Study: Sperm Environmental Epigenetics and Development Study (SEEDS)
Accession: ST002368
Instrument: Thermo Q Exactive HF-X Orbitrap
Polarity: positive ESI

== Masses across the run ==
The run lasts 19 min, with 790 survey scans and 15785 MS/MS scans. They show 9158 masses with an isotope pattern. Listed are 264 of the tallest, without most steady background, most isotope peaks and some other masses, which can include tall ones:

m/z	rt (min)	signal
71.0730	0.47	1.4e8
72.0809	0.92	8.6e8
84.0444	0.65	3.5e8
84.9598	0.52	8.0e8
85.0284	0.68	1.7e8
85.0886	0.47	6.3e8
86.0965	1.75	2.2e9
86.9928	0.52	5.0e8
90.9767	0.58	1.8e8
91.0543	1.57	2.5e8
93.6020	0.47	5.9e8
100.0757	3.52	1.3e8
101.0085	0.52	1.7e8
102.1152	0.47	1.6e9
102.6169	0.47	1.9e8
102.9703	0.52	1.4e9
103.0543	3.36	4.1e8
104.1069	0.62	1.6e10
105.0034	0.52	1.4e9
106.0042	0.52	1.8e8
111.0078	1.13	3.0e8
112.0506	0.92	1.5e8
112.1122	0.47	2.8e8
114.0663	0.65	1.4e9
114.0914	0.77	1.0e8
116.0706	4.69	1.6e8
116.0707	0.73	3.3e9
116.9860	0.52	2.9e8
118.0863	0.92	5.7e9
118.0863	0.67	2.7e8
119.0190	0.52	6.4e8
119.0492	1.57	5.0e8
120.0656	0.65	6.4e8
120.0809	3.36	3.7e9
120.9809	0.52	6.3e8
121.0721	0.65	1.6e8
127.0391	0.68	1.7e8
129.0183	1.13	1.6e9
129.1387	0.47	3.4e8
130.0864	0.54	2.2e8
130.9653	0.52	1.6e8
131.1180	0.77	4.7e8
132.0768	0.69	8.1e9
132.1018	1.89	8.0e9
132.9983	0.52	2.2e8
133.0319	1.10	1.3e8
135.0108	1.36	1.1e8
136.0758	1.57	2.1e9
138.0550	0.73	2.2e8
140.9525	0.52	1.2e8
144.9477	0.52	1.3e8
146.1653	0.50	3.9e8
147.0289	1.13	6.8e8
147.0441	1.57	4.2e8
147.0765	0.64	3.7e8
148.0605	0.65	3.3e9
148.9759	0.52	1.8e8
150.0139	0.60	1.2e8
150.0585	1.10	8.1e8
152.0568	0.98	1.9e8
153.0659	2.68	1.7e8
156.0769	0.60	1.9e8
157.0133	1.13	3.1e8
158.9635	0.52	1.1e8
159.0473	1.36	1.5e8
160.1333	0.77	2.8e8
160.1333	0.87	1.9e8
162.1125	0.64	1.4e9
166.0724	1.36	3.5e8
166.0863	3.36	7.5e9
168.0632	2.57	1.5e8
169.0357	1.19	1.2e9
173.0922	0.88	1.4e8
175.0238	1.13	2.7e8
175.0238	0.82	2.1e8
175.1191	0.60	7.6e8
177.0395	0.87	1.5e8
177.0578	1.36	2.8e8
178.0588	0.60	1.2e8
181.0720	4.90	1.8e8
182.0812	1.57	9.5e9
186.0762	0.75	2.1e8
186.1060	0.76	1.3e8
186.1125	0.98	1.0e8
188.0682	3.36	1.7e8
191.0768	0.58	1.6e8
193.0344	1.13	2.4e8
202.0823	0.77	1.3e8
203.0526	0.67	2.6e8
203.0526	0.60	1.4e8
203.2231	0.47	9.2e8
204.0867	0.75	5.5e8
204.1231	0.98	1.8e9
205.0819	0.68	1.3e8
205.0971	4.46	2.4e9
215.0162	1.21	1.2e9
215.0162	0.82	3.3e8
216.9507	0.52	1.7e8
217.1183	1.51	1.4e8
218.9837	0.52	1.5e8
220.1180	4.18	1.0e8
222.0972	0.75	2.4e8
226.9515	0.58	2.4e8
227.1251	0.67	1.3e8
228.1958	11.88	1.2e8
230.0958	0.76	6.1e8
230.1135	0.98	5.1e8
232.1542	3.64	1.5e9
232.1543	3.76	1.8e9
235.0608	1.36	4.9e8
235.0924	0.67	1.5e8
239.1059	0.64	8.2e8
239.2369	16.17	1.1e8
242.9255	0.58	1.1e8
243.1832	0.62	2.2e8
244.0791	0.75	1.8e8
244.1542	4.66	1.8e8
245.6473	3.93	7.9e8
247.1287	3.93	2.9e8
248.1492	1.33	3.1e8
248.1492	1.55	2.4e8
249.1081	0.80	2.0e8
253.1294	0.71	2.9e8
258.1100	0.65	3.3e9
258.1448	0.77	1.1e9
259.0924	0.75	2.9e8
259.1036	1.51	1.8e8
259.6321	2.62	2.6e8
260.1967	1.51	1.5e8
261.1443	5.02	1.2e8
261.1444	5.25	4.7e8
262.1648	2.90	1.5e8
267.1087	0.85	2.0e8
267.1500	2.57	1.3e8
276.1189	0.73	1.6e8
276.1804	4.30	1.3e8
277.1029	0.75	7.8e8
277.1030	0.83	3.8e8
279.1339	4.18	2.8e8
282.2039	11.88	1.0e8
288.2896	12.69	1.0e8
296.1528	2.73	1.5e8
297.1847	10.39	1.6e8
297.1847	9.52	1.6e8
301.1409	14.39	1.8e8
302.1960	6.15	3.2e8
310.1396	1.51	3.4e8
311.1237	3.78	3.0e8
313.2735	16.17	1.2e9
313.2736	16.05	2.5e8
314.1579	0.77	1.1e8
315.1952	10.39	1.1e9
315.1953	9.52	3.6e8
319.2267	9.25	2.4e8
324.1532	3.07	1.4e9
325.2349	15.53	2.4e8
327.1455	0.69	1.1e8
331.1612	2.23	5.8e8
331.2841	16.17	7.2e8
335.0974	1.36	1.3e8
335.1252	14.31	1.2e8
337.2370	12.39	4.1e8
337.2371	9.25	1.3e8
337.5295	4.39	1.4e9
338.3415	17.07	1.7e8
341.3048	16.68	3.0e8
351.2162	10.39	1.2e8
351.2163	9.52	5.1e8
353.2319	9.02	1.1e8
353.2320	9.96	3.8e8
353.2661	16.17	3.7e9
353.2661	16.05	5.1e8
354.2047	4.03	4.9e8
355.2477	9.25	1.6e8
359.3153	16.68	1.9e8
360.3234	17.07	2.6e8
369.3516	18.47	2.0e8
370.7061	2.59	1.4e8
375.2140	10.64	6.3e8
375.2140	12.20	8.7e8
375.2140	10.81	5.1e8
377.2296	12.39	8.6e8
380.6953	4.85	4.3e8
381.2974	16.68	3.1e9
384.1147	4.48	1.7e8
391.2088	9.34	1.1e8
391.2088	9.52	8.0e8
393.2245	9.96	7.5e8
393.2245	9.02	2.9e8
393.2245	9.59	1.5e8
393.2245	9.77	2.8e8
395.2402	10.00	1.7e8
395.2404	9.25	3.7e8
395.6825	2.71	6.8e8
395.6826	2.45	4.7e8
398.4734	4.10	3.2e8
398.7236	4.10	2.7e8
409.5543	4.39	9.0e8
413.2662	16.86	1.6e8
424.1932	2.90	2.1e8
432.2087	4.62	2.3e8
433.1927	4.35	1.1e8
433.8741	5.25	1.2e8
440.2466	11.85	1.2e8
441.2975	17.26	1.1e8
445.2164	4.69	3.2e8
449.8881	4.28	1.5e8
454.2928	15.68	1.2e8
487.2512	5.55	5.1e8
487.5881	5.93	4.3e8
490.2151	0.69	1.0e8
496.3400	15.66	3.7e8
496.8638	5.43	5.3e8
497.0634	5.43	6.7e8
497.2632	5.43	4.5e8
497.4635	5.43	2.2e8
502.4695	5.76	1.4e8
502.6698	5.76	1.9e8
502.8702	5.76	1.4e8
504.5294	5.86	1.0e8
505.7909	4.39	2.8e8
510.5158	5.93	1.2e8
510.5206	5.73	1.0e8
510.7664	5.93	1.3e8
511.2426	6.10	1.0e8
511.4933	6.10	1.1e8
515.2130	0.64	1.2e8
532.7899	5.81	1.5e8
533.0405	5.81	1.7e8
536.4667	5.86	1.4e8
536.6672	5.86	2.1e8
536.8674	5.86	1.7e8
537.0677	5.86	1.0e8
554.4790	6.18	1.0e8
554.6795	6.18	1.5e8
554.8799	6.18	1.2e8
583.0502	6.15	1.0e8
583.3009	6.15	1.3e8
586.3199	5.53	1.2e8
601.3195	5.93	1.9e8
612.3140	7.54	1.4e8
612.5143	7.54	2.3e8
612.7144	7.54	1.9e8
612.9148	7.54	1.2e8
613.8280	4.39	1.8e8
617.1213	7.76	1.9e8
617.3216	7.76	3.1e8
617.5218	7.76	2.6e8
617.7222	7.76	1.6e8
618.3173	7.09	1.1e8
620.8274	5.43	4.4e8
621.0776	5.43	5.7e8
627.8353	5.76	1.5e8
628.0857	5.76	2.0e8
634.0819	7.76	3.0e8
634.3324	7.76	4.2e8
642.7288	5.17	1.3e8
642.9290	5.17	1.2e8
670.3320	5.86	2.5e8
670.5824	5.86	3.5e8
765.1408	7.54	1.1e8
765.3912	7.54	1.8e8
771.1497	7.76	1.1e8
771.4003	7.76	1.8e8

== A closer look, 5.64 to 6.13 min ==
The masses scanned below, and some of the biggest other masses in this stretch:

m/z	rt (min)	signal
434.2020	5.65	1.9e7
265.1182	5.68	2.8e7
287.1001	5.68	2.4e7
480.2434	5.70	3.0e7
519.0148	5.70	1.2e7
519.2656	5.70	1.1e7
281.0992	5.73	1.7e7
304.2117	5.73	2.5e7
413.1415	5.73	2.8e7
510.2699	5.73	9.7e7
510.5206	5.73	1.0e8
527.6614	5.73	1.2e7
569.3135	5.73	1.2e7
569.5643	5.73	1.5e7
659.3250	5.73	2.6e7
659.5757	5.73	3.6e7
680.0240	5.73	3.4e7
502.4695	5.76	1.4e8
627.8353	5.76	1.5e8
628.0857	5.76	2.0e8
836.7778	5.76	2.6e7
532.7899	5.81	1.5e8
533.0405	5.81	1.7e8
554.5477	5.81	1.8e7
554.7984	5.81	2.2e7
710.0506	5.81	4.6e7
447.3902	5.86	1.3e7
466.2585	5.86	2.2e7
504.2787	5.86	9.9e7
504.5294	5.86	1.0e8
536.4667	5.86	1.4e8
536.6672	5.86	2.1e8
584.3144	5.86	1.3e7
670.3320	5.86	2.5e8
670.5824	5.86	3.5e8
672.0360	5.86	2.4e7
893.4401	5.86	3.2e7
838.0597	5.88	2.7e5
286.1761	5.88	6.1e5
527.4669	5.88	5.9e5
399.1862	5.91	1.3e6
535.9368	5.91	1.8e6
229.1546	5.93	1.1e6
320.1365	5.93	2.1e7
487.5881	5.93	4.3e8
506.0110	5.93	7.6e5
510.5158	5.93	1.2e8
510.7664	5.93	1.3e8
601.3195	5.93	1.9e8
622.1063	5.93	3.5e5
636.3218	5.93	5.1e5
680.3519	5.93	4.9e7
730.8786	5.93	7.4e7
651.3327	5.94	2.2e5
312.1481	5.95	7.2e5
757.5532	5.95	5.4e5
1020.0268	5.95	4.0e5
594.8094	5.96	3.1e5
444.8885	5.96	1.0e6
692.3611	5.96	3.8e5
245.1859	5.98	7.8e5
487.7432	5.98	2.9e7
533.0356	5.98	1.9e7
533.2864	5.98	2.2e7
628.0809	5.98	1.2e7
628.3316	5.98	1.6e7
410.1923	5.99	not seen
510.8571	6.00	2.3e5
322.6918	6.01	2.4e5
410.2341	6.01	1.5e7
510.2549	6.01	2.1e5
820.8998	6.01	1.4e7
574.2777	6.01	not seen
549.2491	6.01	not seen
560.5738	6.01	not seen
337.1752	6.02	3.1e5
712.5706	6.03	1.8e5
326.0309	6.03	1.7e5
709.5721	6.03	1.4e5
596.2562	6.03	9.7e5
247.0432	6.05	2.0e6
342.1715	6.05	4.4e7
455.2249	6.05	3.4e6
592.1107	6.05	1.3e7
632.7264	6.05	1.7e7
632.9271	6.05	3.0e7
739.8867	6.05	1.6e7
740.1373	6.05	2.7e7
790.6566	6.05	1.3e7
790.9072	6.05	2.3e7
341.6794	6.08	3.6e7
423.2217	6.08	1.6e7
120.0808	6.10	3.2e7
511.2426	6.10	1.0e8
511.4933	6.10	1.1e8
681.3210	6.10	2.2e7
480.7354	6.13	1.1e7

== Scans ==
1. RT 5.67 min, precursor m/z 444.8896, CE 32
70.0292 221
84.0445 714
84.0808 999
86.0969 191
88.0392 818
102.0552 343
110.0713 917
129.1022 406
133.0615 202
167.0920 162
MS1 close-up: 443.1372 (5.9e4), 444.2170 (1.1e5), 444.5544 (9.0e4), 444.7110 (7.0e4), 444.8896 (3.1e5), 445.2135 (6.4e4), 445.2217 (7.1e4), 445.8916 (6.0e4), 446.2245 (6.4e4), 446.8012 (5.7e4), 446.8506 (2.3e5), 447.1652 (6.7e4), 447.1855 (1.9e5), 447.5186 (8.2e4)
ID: Small ions: 129.1022 C6H13N2O+, 110.0713 C5H8N3+, 102.0552 C4H8NO2+, 88.0392 C3H6NO2+, 86.0969 C5H12N+, 84.0808 C5H10N+, 84.0445 C4H6NO+, 70.0292 C3H4NO+. Often a marker: 110.0713 (histidine immonium), 86.0969 (leucine or isoleucine immonium), 84.0808 (lysine or pipecolate immonium); isomers are possible. The spectrum may be mixed.

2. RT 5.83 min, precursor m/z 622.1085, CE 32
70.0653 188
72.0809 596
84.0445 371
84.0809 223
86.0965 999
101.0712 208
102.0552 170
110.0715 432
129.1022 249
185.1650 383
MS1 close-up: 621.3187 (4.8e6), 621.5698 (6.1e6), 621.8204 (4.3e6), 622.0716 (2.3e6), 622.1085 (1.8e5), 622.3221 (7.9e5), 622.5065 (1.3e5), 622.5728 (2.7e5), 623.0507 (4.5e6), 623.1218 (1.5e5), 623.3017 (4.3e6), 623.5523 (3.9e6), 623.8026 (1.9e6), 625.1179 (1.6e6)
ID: Small ions: 129.1022 C6H13N2O+, 110.0715 C5H8N3+, 102.0552 C4H8NO2+, 101.0712 C4H9N2O+, 86.0965 C5H12N+, 84.0809 C5H10N+, 84.0445 C4H6NO+, 72.0809 C4H10N+, 70.0653 C4H8N+. Often a marker: 110.0715 (histidine immonium), 86.0965 (leucine or isoleucine immonium), 84.0809 (lysine or pipecolate immonium); isomers are possible. The spectrum may be mixed.

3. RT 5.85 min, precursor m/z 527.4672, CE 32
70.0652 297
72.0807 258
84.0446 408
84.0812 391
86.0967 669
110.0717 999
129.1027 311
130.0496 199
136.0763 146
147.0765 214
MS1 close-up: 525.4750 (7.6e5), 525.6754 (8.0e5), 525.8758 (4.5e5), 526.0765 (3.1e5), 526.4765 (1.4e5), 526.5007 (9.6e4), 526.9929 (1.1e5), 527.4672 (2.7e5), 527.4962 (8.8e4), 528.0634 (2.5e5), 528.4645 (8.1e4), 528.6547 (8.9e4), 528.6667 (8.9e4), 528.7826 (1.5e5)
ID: Small ions: 147.0765 C5H11N2O3+, 136.0763 C8H10NO+, 130.0496 C5H8NO3+, 129.1027 C6H13N2O+, 110.0717 C5H8N3+, 86.0967 C5H12N+, 84.0812 C5H10N+, 84.0446 C4H6NO+, 72.0807 C4H10N+, 70.0652 C4H8N+. Often a marker: 110.0717 (histidine immonium), 86.0967 (leucine or isoleucine immonium), 84.0812 (lysine or pipecolate immonium); isomers are possible. The spectrum may be mixed.

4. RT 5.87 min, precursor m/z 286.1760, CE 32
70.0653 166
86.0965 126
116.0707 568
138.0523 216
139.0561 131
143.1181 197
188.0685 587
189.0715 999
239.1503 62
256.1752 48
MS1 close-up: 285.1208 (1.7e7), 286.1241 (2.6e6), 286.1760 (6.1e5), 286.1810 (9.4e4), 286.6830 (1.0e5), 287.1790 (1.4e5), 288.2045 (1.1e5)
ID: C13H24N3O4+; most likely C13H23N3O4 as [M+H]+. No structure assigned. The spectrum may be mixed.

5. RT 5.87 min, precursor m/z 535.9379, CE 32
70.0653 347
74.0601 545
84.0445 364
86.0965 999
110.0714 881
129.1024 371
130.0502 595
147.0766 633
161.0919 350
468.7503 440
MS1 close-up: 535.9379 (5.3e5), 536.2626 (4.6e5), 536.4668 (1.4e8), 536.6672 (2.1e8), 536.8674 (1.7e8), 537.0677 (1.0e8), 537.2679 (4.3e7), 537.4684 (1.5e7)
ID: Small ions: 161.0919 C6H13N2O3+, 147.0766 C5H11N2O3+, 130.0502 C5H8NO3+, 129.1024 C6H13N2O+, 110.0714 C5H8N3+, 86.0965 C5H12N+, 84.0445 C4H6NO+, 74.0601 C3H8NO+, 70.0653 C4H8N+. Often a marker: 110.0714 (histidine immonium), 86.0965 (leucine or isoleucine immonium), 84.0445 (glutamate or glutamine fragment); isomers are possible. The spectrum may be mixed.

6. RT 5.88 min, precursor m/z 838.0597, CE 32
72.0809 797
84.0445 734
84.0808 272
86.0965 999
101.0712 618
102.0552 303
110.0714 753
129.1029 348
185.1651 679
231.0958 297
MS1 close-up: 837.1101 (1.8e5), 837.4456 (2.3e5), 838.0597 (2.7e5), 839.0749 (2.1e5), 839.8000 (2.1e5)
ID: Small ions: 129.1029 C6H13N2O+, 110.0714 C5H8N3+, 102.0552 C4H8NO2+, 101.0712 C4H9N2O+, 86.0965 C5H12N+, 84.0808 C5H10N+, 84.0445 C4H6NO+, 72.0809 C4H10N+. Often a marker: 110.0714 (histidine immonium), 86.0965 (leucine or isoleucine immonium), 84.0808 (lysine or pipecolate immonium); isomers are possible.

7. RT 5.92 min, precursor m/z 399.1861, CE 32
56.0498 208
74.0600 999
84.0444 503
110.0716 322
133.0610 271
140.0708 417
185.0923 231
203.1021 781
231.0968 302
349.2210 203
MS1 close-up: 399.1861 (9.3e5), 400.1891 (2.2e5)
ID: Small ions: 140.0708 C7H10NO2+, 110.0716 C5H8N3+, 84.0444 C4H6NO+, 74.0600 C3H8NO+, 56.0498 C3H6N+. Often a marker: 110.0716 (histidine immonium), 84.0444 (glutamate or glutamine fragment); isomers are possible.

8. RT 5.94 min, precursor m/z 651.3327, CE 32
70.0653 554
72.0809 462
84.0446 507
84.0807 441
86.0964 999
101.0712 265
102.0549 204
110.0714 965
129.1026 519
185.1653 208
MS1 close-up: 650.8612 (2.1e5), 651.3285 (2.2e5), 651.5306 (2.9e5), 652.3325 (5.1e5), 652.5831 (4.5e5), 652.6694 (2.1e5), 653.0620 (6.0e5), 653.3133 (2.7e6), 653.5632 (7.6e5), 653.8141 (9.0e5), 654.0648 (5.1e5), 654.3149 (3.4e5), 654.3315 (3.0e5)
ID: Small ions: 129.1026 C6H13N2O+, 110.0714 C5H8N3+, 102.0549 C4H8NO2+, 101.0712 C4H9N2O+, 86.0964 C5H12N+, 84.0807 C5H10N+, 84.0446 C4H6NO+, 72.0809 C4H10N+, 70.0653 C4H8N+. Often a marker: 110.0714 (histidine immonium), 86.0964 (leucine or isoleucine immonium), 84.0807 (lysine or pipecolate immonium); isomers are possible. The spectrum may be mixed.

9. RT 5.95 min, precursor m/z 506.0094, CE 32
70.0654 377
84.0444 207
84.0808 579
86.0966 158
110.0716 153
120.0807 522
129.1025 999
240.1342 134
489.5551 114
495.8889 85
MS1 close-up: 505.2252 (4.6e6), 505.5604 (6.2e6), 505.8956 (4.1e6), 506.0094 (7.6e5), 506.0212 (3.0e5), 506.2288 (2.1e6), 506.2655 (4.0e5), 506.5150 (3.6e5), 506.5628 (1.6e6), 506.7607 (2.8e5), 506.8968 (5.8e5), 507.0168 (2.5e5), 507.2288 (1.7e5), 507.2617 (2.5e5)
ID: Small ions: 129.1025 C6H13N2O+, 120.0807 C8H10N+, 110.0716 C5H8N3+, 86.0966 C5H12N+, 84.0808 C5H10N+, 84.0444 C4H6NO+, 70.0654 C4H8N+. Often a marker: 120.0807 (phenylalanine immonium), 110.0716 (histidine immonium), 86.0966 (leucine or isoleucine immonium); isomers are possible. The spectrum may be mixed.

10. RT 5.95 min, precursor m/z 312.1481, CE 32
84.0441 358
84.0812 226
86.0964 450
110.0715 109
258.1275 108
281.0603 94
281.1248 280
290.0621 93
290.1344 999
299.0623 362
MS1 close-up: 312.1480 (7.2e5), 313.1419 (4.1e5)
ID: Small ions: 110.0715 C5H8N3+, 86.0964 C5H12N+, 84.0812 C5H10N+, 84.0441 C4H6NO+. Often a marker: 86.0964 (leucine or isoleucine immonium), 84.0812 (lysine or pipecolate immonium), 84.0441 (glutamate or glutamine fragment); isomers are possible.

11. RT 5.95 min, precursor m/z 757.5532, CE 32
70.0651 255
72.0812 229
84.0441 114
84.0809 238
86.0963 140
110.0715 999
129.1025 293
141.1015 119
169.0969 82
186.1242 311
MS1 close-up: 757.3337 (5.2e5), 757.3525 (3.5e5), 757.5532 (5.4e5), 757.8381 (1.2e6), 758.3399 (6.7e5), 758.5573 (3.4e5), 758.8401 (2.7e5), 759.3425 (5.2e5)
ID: Small ions: 129.1025 C6H13N2O+, 110.0715 C5H8N3+, 86.0963 C5H12N+, 84.0809 C5H10N+, 84.0441 C4H6NO+, 72.0812 C4H10N+, 70.0651 C4H8N+. Often a marker: 110.0715 (histidine immonium), 84.0809 (lysine or pipecolate immonium), 70.0651 (proline immonium); isomers are possible. The spectrum may be mixed.

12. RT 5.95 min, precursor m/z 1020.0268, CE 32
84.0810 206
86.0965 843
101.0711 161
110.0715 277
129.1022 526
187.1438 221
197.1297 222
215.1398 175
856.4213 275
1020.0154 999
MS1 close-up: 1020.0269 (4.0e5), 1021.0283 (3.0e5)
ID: Small ions: 129.1022 C6H13N2O+, 110.0715 C5H8N3+, 101.0711 C4H9N2O+, 86.0965 C5H12N+, 84.0810 C5H10N+. Often a marker: 110.0715 (histidine immonium), 86.0965 (leucine or isoleucine immonium), 84.0810 (lysine or pipecolate immonium); isomers are possible.

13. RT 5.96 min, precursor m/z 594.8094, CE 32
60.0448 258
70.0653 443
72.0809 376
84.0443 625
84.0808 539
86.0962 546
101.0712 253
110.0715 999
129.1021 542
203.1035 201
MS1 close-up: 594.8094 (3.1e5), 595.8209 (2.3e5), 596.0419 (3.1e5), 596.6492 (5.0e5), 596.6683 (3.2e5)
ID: Small ions: 129.1021 C6H13N2O+, 110.0715 C5H8N3+, 101.0712 C4H9N2O+, 86.0962 C5H12N+, 84.0808 C5H10N+, 84.0443 C4H6NO+, 72.0809 C4H10N+, 70.0653 C4H8N+, 60.0448 C2H6NO+. Often a marker: 110.0715 (histidine immonium), 86.0962 (leucine or isoleucine immonium), 84.0808 (lysine or pipecolate immonium); isomers are possible.

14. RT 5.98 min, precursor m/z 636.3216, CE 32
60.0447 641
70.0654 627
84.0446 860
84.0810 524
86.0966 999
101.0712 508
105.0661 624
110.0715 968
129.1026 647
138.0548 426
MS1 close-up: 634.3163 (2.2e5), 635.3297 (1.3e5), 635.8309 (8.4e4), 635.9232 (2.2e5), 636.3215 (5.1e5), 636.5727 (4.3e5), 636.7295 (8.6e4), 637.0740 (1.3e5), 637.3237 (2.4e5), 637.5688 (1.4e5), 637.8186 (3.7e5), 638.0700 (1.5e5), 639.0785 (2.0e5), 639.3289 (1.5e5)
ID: Small ions: 138.0548 C7H8NO2+, 129.1026 C6H13N2O+, 110.0715 C5H8N3+, 105.0661 C3H9N2O2+, 101.0712 C4H9N2O+, 86.0966 C5H12N+, 84.0810 C5H10N+, 84.0446 C4H6NO+, 70.0654 C4H8N+, 60.0447 C2H6NO+. Often a marker: 110.0715 (histidine immonium), 86.0966 (leucine or isoleucine immonium), 84.0810 (lysine or pipecolate immonium); isomers are possible. The spectrum may be mixed.

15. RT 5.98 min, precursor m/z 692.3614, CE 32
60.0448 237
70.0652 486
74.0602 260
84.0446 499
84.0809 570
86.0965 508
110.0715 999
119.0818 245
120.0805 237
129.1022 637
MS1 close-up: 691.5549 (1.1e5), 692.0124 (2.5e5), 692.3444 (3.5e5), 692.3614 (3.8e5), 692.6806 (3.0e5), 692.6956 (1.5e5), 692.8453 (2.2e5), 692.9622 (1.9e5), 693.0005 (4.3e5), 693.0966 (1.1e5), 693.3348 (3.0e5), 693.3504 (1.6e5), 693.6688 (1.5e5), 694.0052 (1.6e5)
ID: Small ions: 129.1022 C6H13N2O+, 120.0805 C8H10N+, 119.0818 C4H11N2O2+, 110.0715 C5H8N3+, 86.0965 C5H12N+, 84.0809 C5H10N+, 84.0446 C4H6NO+, 74.0602 C3H8NO+, 70.0652 C4H8N+, 60.0448 C2H6NO+. Often a marker: 120.0805 (phenylalanine immonium), 110.0715 (histidine immonium), 86.0965 (leucine or isoleucine immonium); isomers are possible. The spectrum may be mixed.

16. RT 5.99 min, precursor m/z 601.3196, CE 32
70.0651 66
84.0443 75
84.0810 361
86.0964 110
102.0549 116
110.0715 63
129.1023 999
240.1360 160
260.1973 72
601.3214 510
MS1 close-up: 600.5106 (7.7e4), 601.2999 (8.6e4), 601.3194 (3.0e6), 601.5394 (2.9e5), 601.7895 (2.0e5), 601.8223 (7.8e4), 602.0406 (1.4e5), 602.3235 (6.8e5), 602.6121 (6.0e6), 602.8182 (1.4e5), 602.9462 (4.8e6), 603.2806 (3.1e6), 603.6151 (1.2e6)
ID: C26H45N6O10+; most likely C26H44N6O10 as [M+H]+. No structure assigned.
Peak formulas, by exact mass:
- 601.3214: C26H45N6O10+ (precursor)
- 260.1973: C12H26N3O3+
- 240.1360: C13H20O4+•
- 129.1023: C6H13N2O+
- 110.0715: C5H8N3+
- 102.0549: C4H8NO2+
- 86.0964: C5H12N+
- 84.0810: C5H10N+
- 84.0443: C4H6NO+
- 70.0651: C4H8N+

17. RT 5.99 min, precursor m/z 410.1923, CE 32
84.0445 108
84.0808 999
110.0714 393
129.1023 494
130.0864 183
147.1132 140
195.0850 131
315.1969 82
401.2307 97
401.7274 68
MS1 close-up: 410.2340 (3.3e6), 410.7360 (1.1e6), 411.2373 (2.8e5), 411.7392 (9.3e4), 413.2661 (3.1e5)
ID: C19H28N3O7+; most likely C19H27N3O7 as [M+H]+. No structure assigned. This scan alone may not settle the call.
Peak formulas, by exact mass:
- 147.1132: C6H15N2O2+
- 130.0864: C6H12NO2+
- 129.1023: C6H13N2O+
- 110.0714: C5H8N3+
- 84.0808: C5H10N+
- 84.0445: C4H6NO+

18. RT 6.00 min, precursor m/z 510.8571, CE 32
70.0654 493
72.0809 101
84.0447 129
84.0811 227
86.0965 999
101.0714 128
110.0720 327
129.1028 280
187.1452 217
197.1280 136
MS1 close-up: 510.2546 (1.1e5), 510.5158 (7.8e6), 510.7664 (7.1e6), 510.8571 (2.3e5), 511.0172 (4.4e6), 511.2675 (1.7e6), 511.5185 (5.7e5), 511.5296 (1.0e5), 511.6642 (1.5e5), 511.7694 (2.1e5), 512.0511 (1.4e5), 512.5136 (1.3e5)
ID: Small ions: 129.1028 C6H13N2O+, 101.0714 C4H9N2O+, 86.0965 C5H12N+, 84.0811 C5H10N+, 84.0447 C4H6NO+, 72.0809 C4H10N+, 70.0654 C4H8N+. Often a marker: 86.0965 (leucine or isoleucine immonium), 84.0811 (lysine or pipecolate immonium), 70.0654 (proline immonium); isomers are possible. The spectrum may be mixed.

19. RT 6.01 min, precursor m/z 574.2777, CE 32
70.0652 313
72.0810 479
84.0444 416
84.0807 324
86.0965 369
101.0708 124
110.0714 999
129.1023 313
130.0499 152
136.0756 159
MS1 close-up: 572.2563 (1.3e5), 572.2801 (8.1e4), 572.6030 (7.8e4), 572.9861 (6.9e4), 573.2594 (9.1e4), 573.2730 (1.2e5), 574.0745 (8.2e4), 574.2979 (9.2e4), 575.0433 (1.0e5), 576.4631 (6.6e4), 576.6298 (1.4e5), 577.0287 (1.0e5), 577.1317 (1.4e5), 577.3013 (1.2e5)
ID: Small ions: 136.0756 C8H10NO+, 130.0499 C5H8NO3+, 129.1023 C6H13N2O+, 110.0714 C5H8N3+, 101.0708 C4H9N2O+, 86.0965 C5H12N+, 84.0807 C5H10N+, 84.0444 C4H6NO+, 72.0810 C4H10N+, 70.0652 C4H8N+. Often a marker: 136.0756 (tyrosine immonium), 110.0714 (histidine immonium), 86.0965 (leucine or isoleucine immonium); isomers are possible.

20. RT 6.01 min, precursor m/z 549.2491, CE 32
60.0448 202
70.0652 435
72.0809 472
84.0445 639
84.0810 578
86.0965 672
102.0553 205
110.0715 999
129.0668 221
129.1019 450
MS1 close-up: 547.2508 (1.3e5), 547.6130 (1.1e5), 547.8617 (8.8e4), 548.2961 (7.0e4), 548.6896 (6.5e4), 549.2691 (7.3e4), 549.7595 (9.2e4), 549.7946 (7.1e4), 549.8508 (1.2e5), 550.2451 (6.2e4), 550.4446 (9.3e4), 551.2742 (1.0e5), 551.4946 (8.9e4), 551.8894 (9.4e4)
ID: Candidate ion formulas, none certain: C19H38N6NaO11+, score 0.09. Small ions: 110.0715 C5H8N3+, 102.0553 C4H8NO2+, 86.0965 C5H12N+, 84.0810 C5H10N+, 84.0445 C4H6NO+, 72.0809 C4H10N+, 70.0652 C4H8N+, 60.0448 C2H6NO+. Often a marker: 110.0715 (histidine immonium), 86.0965 (leucine or isoleucine immonium), 84.0810 (lysine or pipecolate immonium); isomers are possible.

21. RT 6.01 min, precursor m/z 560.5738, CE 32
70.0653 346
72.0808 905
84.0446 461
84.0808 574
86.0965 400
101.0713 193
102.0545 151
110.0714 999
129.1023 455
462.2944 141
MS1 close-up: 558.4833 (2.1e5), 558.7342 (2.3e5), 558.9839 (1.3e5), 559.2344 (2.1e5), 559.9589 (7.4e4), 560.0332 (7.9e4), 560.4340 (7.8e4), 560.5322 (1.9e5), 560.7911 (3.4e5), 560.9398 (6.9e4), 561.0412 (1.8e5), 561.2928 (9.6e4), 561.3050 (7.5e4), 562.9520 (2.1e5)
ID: Small ions: 129.1023 C6H13N2O+, 110.0714 C5H8N3+, 102.0545 C4H8NO2+, 101.0713 C4H9N2O+, 86.0965 C5H12N+, 84.0808 C5H10N+, 84.0446 C4H6NO+, 72.0808 C4H10N+, 70.0653 C4H8N+. Often a marker: 110.0714 (histidine immonium), 86.0965 (leucine or isoleucine immonium), 84.0808 (lysine or pipecolate immonium); isomers are possible.

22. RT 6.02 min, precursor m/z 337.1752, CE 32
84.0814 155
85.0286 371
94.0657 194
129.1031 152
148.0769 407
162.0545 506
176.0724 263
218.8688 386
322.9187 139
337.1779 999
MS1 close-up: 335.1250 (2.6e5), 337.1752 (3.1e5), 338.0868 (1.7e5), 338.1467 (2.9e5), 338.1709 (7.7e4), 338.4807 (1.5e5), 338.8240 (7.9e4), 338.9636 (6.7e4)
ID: Ion formula C17H25N2O5+; adduct and structure open. This scan alone may not settle the call.

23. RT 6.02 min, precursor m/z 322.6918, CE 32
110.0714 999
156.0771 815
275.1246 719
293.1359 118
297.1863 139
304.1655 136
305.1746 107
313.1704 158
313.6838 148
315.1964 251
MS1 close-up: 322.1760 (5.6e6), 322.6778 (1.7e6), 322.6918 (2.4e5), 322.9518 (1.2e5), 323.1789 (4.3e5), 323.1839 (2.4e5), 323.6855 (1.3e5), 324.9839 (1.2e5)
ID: Small ions: 110.0714 C5H8N3+. Often a marker: 110.0714 (histidine immonium); isomers are possible. The spectrum may be mixed.

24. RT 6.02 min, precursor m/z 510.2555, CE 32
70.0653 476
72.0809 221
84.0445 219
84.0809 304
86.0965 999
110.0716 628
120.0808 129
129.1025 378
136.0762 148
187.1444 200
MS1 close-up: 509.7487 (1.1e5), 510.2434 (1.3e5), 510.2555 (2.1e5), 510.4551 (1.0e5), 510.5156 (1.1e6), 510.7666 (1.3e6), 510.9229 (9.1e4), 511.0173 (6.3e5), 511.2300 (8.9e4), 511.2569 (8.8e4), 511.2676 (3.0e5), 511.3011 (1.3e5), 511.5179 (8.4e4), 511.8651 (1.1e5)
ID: Candidate ion formulas, none certain: C23H36N5O8+, score 0.29. Small ions: 136.0762 C8H10NO+, 129.1025 C6H13N2O+, 120.0808 C8H10N+, 110.0716 C5H8N3+, 86.0965 C5H12N+, 84.0809 C5H10N+, 84.0445 C4H6NO+, 72.0809 C4H10N+, 70.0653 C4H8N+. Often a marker: 110.0716 (histidine immonium), 86.0965 (leucine or isoleucine immonium), 84.0809 (lysine or pipecolate immonium); isomers are possible. The spectrum may be mixed.

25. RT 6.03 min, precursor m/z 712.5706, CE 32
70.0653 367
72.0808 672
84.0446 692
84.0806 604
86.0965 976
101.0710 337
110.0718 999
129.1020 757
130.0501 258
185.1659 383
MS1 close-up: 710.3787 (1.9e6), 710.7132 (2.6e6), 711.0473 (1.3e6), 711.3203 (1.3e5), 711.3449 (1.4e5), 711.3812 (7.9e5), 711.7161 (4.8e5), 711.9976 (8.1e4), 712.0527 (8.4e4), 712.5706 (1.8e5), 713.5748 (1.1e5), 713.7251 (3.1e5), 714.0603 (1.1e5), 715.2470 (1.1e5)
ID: Small ions: 130.0501 C5H8NO3+, 129.1020 C6H13N2O+, 110.0718 C5H8N3+, 101.0710 C4H9N2O+, 86.0965 C5H12N+, 84.0806 C5H10N+, 84.0446 C4H6NO+, 72.0808 C4H10N+, 70.0653 C4H8N+. Often a marker: 110.0718 (histidine immonium), 86.0965 (leucine or isoleucine immonium), 84.0806 (lysine or pipecolate immonium); isomers are possible.

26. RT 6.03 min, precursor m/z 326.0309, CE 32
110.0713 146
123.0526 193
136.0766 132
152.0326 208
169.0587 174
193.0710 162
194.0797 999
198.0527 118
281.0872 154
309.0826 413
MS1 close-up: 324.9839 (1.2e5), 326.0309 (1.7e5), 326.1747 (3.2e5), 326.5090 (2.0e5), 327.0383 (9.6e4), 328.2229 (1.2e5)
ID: Small ions: 110.0713 C5H8N3+. The spectrum may be mixed.

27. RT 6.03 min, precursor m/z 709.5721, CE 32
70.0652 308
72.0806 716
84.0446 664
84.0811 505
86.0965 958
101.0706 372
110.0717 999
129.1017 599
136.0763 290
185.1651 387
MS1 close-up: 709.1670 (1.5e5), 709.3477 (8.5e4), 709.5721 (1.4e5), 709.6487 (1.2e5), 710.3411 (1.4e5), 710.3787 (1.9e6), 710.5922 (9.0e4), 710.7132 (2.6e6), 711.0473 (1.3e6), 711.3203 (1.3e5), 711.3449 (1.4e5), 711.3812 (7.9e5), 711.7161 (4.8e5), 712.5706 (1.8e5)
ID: Small ions: 136.0763 C8H10NO+, 110.0717 C5H8N3+, 101.0706 C4H9N2O+, 86.0965 C5H12N+, 84.0811 C5H10N+, 84.0446 C4H6NO+, 72.0806 C4H10N+, 70.0652 C4H8N+. Often a marker: 136.0763 (tyrosine immonium), 110.0717 (histidine immonium), 86.0965 (leucine or isoleucine immonium); isomers are possible. The spectrum may be mixed.

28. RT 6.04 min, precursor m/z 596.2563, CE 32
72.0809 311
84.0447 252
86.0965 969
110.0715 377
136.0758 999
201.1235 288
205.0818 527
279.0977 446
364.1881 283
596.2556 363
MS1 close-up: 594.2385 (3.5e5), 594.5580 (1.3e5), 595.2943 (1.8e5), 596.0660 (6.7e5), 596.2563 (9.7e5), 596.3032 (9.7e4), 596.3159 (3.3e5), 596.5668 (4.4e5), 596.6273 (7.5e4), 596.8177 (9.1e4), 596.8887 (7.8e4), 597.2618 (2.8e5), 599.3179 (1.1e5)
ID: Candidate ion formulas, none certain: C26H38N5O11+, score 0.08. Small ions: 136.0758 C8H10NO+, 110.0715 C5H8N3+, 86.0965 C5H12N+, 84.0447 C4H6NO+, 72.0809 C4H10N+. Often a marker: 136.0758 (tyrosine immonium), 110.0715 (histidine immonium), 86.0965 (leucine or isoleucine immonium); isomers are possible. The spectrum may be mixed.

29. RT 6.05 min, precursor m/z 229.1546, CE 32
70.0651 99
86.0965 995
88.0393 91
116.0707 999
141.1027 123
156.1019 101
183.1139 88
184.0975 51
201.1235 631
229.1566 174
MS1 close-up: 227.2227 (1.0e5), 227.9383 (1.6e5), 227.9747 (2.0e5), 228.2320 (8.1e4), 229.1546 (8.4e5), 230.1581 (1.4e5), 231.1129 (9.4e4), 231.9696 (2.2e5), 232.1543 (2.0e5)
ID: C11H21N2O3+; most likely C11H20N2O3 as [M+H]+. No structure assigned. Likely class: Carboxylic acids and derivatives.
Peak formulas, by exact mass:
- 229.1566: C11H21N2O3+ (precursor)
- 201.1235: C9H17N2O3+ (C2H4 lost)
- 184.0975: C9H14NO3+ (C2H7N lost)
- 183.1139: C9H15N2O2+ (C2H6O lost)
- 156.1019: C8H14NO2+ (C3H7NO lost)
- 141.1027: C7H13N2O+ (C4H8O2 lost)
- 116.0707: C5H10NO2+
- 88.0393: C3H6NO2+
- 86.0965: C5H12N+
- 70.0651: C4H8N+

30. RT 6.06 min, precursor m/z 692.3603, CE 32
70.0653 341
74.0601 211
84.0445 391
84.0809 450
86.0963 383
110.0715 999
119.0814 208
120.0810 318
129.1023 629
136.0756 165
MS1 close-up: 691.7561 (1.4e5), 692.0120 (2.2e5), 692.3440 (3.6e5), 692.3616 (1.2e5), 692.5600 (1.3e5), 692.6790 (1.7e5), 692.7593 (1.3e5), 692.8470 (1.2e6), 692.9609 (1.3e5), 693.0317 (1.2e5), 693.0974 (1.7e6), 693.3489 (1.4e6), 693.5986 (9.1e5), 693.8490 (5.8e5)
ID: Small ions: 136.0756 C8H10NO+, 129.1023 C6H13N2O+, 120.0810 C8H10N+, 119.0814 C4H11N2O2+, 110.0715 C5H8N3+, 86.0963 C5H12N+, 84.0809 C5H10N+, 84.0445 C4H6NO+, 74.0601 C3H8NO+, 70.0653 C4H8N+. Often a marker: 136.0756 (tyrosine immonium), 120.0810 (phenylalanine immonium), 110.0715 (histidine immonium); isomers are possible. The spectrum may be mixed.

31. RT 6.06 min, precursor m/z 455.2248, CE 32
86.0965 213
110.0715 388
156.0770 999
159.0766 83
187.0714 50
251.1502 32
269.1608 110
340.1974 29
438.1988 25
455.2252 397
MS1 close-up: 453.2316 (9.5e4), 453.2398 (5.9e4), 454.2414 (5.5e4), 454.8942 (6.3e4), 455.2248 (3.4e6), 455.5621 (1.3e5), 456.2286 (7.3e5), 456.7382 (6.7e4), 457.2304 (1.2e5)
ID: C19H31N6O7+; most likely C19H30N6O7 as [M+H]+. No structure assigned. Likely class: Polypeptides.
Peak formulas, by exact mass:
- 455.2252: C19H31N6O7+ (precursor)
- 269.1608: C12H21N4O3+
- 187.0714: C7H11N2O4+
- 159.0766: C6H11N2O3+
- 156.0770: C6H10N3O2+
- 110.0715: C5H8N3+
- 86.0965: C5H12N+
Possible structures for C19H30N6O7 [M+H]+ (probability):
- CCC(C)C(NC(=O)CNC(=O)C(N)CCC(=O)O)C(=O)NC(Cc1cnc[nH]1)C(=O)O (in silico) (0.12)
- CC(C)CC(NC(=O)CNC(=O)C(N)CCC(=O)O)C(=O)NC(Cc1cnc[nH]1)C(=O)O (in silico) (0.04)
- something else (0.84)

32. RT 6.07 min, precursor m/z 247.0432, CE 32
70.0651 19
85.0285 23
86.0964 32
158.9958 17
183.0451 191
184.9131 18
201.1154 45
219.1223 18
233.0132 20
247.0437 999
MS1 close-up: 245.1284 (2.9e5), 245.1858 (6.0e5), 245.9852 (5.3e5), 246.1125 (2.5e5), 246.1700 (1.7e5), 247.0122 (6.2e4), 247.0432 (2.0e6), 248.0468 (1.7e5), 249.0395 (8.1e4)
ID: Ion formula probably C8H8N4NaO4+. Another ion of the same compound would help confirm this.

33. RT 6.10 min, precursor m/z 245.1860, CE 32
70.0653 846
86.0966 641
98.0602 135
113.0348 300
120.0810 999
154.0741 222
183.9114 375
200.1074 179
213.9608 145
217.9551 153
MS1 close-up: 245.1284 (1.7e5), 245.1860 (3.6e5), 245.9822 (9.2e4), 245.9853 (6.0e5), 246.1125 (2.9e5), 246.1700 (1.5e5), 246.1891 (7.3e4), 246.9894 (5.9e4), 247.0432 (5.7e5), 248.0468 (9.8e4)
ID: C12H25N2O3+; most likely C12H24N2O3 as [M+H]+. No structure assigned.
Peak formulas, by exact mass:
- 120.0810: C8H10N+
- 113.0348: C4H5N2O2+
- 98.0602: C5H8NO+
- 86.0966: C5H12N+
- 70.0653: C4H8N+

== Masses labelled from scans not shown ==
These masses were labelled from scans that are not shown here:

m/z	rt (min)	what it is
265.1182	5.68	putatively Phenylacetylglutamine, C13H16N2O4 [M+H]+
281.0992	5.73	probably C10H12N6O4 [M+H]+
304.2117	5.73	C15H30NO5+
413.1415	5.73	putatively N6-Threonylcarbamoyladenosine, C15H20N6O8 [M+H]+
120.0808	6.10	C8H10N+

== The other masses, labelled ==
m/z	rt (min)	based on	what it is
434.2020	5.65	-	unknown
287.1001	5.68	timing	probably [M+Na]+ of the molecule that gives 265.1182 (putatively Phenylacetylglutamine)
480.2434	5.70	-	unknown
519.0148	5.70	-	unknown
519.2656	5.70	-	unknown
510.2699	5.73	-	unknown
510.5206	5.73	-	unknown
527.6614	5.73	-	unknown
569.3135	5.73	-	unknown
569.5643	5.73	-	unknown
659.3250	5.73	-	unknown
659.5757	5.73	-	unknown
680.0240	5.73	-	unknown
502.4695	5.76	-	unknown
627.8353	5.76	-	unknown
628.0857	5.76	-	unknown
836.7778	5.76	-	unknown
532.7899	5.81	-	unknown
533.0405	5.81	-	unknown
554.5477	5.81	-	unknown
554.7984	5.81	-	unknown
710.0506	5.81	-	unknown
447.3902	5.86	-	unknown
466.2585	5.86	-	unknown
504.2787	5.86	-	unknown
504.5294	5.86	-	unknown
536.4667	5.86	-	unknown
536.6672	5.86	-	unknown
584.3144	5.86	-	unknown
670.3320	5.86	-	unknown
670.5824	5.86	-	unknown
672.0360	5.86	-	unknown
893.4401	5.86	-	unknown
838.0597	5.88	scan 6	unknown
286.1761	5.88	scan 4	probably C13H23N3O4 [M+H]+ (the spectrum may be mixed)
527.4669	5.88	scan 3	unknown
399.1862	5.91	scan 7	unknown
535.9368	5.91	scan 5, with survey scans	probably an isotope peak of 535.6024
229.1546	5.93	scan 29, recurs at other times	probably C11H20N2O3 [M+H]+ (perhaps background, or a peak's tail)
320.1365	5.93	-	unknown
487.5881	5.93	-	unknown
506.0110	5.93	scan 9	unknown
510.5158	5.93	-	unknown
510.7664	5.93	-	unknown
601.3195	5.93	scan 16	probably C26H44N6O10 [M+H]+
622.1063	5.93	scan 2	unknown
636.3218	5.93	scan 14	unknown
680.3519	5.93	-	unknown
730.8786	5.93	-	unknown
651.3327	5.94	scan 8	unknown
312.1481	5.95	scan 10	unknown
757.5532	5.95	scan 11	unknown
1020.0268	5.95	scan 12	unknown
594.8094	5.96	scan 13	unknown
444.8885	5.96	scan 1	unknown
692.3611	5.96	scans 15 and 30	unknown
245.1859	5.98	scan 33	probably C12H24N2O3 [M+H]+
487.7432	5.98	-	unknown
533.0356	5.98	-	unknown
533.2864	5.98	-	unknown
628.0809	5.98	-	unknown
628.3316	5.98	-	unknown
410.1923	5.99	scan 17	probably C19H27N3O7 [M+H]+ (not in the survey scan, so doubtful)
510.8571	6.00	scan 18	unknown
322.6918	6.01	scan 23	unknown
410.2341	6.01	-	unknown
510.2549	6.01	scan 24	unknown
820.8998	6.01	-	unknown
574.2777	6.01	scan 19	unknown
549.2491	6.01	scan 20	unknown
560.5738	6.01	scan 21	unknown
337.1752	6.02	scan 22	probably C17H25N2O5+
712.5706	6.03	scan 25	unknown
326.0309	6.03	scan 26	unknown
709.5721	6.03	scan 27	unknown
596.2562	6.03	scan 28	unknown
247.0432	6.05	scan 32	tentatively C8H8N4NaO4+
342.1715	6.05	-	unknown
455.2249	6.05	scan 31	probably C19H30N6O7 [M+H]+
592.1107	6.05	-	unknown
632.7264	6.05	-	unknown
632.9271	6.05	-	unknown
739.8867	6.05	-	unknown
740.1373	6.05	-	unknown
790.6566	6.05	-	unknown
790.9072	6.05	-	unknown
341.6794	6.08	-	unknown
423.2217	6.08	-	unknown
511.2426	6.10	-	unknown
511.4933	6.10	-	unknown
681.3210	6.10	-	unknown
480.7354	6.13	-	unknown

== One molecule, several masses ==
- At 5.68 min, 2 masses probably come from one molecule, putatively Phenylacetylglutamine (C13H16N2O4): 265.1182 [M+H]+ and 287.1001 [M+Na]+.